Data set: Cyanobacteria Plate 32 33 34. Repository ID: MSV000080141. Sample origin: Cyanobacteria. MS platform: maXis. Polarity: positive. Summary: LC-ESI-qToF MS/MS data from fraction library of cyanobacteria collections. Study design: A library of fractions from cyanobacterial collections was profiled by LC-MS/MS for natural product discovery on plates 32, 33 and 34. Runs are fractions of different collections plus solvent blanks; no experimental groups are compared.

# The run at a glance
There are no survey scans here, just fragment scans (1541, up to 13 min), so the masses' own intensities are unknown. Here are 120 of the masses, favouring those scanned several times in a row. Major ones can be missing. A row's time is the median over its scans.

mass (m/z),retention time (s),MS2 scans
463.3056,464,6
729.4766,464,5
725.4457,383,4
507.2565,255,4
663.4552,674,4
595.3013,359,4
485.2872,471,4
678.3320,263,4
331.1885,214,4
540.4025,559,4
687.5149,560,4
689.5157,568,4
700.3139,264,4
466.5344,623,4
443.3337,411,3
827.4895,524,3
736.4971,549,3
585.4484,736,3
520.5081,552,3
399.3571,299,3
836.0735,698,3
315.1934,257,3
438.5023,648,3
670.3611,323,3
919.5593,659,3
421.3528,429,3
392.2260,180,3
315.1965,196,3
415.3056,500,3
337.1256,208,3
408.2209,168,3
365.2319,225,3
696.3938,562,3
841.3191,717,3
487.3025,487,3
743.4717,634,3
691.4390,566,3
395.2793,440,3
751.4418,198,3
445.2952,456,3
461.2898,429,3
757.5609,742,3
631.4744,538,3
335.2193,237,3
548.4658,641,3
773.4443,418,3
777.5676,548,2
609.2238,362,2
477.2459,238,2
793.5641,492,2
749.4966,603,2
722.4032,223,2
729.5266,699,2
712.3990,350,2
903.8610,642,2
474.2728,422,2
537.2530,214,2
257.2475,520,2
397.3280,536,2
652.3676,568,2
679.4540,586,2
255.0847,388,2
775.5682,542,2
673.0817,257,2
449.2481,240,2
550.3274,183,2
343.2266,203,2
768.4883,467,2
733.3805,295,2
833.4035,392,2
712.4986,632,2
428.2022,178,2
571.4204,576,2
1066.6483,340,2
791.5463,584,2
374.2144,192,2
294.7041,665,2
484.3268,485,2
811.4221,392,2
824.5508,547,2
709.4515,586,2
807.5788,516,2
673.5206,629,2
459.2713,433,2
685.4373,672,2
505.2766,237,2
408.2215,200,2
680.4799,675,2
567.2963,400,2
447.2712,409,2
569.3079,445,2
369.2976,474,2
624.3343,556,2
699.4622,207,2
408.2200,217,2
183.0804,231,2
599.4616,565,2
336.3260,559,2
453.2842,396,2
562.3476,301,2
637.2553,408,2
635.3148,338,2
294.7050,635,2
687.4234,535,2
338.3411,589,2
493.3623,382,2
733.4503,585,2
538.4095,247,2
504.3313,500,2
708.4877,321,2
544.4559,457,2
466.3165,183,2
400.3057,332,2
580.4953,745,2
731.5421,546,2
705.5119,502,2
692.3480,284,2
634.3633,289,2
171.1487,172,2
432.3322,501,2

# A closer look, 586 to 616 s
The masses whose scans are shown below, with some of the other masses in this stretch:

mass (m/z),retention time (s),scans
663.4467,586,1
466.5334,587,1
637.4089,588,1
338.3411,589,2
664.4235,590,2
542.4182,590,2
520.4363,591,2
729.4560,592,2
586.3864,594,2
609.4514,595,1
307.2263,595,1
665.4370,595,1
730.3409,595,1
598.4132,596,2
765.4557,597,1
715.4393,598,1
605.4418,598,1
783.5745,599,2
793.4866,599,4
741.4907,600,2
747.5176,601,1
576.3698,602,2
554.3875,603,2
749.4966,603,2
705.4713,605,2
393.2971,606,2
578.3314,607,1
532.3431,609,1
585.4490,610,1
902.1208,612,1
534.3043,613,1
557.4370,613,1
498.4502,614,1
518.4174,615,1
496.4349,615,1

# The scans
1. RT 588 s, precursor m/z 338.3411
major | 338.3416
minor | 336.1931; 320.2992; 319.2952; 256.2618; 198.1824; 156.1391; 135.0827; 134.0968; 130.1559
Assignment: Tentative composition C22H44NO+.

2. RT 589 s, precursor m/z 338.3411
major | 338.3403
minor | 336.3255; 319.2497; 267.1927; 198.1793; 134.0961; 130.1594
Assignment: Tentative composition C22H44NO+.

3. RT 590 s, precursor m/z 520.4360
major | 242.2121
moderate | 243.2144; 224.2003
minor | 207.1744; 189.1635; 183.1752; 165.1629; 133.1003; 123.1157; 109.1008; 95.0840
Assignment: Formula candidates: C32H58NO4+, score 0.82. Assuming C32H58NO4+: fragments: 242.2121 C14H28NO2+, 224.2003 C14H26NO+, 207.1744 C14H23O+, 189.1635 C14H21+, 183.1752 C12H23O+, 165.1629 C12H21+, 133.1003 C10H13+, 123.1157 C9H15+, 109.1008 C8H13+. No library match.

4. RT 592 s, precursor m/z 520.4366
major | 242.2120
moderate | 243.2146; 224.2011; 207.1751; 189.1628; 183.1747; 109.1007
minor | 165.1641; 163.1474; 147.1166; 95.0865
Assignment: Formula candidates: C32H58NO4+, score 0.83. Assuming C32H58NO4+: assigned product ions: 242.2120 C14H28NO2+, 224.2011 C14H26NO+, 207.1751 C14H23O+, 189.1628 C14H21+, 183.1747 C12H23O+, 165.1641 C12H21+, 163.1474 C12H19+, 147.1166 C11H15+, 109.1007 C8H13+, 95.0865 C7H11+. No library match.

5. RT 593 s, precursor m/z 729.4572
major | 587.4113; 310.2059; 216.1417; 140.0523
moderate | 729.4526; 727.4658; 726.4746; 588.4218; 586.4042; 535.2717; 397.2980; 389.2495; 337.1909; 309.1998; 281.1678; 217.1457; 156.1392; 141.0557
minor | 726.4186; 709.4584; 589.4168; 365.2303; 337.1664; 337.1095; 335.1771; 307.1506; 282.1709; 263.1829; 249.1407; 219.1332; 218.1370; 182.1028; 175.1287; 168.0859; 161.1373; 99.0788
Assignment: Fragments with one fitting formula: 156.1392 C9H18NO+. No confident formula. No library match.

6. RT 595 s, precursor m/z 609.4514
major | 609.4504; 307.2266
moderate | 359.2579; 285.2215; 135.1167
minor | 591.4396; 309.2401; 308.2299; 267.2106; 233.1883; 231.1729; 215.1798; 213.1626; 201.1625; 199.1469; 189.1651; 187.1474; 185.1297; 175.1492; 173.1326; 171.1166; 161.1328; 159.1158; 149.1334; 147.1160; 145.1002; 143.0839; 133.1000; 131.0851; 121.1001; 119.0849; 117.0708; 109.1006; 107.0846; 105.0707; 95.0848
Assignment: Tentative composition C39H61O5+.
Fragment ions:
  609.4504 C39H61O5+ precursor
  591.4396 C39H59O4+ loss of H2O
  359.2579 C23H35O3+
  307.2266 C19H31O3+
  285.2215 C20H29O+
  267.2106 C20H27+
  233.1883 C16H25O+
  231.1729 C16H23O+
  215.1798 C16H23+
  213.1626 C16H21+
  201.1625 C15H21+
  199.1469 C15H19+
  187.1474 C14H19+
  175.1492 C13H19+
  173.1326 C13H17+
  171.1166 C13H15+
  161.1328 C12H17+
  159.1158 C12H15+
  149.1334 C11H17+
  147.1160 C11H15+
  145.1002 C11H13+
  135.1167 C10H15+
  133.1000 C10H13+
  131.0851 C10H11+
  121.1001 C9H13+
  119.0849 C9H11+
  117.0708 C9H9+
  109.1006 C8H13+
  107.0846 C8H11+
  105.0707 C8H9+
  95.0848 C7H11+

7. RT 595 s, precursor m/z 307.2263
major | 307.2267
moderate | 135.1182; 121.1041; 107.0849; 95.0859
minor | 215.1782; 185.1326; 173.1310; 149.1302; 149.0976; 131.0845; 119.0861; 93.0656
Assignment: Ion formula C19H31O3+; adduct and structure open. This scan alone may not settle the call.

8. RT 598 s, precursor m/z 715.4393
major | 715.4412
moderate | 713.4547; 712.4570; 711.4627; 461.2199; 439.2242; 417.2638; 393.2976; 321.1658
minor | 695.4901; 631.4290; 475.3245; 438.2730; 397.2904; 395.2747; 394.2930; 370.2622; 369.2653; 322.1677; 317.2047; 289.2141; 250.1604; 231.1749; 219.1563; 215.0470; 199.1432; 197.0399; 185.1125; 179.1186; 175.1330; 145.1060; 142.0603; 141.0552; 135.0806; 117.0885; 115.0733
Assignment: Fragments with one fitting formula: 142.0603 C5H8N3O2+, 141.0552 C7H9O3+. No confident formula. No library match.

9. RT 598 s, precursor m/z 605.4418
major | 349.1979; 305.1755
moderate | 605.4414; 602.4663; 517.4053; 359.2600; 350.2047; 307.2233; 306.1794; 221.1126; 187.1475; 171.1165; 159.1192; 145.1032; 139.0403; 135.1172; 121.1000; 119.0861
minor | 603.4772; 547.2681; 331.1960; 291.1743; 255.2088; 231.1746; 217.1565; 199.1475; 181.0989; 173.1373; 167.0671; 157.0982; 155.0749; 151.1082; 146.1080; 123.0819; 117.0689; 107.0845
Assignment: Fragments with one fitting formula: 171.1165 C13H15+, 135.1172 C10H15+, 119.0861 C9H11+. No confident formula. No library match.

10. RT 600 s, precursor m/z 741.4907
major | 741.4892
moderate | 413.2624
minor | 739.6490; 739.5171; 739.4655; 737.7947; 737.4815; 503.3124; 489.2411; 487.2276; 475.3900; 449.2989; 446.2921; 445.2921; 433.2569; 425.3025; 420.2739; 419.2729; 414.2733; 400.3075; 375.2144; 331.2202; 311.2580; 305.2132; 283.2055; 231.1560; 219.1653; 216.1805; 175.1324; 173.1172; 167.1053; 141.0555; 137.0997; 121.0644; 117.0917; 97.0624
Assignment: Fragments with one fitting formula: 141.0555 C7H9O3+, 117.0917 C6H13O2+. No confident formula. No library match.

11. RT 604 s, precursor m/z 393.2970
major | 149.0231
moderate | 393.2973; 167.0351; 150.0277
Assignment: C22H42NaO4+; most likely C22H42O4 as [M+Na]+. No structure assigned.

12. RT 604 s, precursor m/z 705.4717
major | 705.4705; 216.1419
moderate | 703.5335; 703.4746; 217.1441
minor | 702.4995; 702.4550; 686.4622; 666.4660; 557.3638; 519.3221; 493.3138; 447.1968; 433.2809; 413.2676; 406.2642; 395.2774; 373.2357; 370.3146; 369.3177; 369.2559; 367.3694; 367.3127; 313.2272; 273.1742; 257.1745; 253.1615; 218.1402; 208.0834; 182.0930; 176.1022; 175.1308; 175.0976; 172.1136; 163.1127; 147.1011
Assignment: Fragments with one fitting formula: 163.1127 C11H15O+. No confident formula. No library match.

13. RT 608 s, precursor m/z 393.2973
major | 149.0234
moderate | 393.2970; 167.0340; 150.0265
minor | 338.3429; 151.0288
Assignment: C22H42NaO4+; most likely C22H42O4 as [M+Na]+. No structure assigned.

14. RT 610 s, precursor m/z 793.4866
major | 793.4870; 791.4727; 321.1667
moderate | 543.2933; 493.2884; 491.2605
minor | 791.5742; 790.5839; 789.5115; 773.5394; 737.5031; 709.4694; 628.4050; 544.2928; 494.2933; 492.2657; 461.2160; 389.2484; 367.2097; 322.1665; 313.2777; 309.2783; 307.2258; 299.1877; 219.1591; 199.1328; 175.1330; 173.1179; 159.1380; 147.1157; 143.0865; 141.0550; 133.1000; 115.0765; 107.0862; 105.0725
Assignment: Fragments with one fitting formula: 173.1179 C9H17O3+, 143.0865 C11H11+, 141.0550 C7H9O3+, 107.0862 C8H11+. No confident formula. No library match.

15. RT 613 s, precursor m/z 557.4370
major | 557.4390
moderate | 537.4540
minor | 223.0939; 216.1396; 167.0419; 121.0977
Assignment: Tentative composition C30H62NaO7+. This ion alone may not settle the call.

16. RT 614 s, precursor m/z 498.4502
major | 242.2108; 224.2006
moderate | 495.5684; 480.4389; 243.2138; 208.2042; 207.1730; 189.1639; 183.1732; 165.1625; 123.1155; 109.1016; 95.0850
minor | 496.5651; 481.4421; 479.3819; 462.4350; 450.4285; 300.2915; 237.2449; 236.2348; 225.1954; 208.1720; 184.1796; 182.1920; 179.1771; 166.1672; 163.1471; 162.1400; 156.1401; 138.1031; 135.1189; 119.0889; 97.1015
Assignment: Losses from the precursor: H2O to 480.4389. Fragments with one fitting formula: 109.1016 C8H13+, 97.1015 C7H13+, 95.0850 C7H11+. No confident formula. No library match.

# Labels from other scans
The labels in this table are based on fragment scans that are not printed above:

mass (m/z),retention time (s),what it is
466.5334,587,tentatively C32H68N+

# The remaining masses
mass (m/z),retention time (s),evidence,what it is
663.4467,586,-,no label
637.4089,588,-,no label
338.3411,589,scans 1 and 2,tentatively C22H44NO+
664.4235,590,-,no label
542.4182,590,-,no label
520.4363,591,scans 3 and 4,no label
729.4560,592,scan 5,no label
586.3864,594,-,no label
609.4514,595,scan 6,tentatively C39H61O5+
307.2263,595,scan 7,probably C19H31O3+
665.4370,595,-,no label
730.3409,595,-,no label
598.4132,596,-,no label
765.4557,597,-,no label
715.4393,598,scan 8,no label
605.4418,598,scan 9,no label
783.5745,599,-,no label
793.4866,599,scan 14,no label
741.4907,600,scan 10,no label
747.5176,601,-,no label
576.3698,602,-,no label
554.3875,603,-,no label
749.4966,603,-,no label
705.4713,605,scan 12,no label
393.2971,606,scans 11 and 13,probably C22H42O4 [M+Na]+
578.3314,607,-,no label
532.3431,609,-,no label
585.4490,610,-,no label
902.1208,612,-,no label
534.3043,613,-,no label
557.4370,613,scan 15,tentatively C30H62NaO7+
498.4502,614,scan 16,no label
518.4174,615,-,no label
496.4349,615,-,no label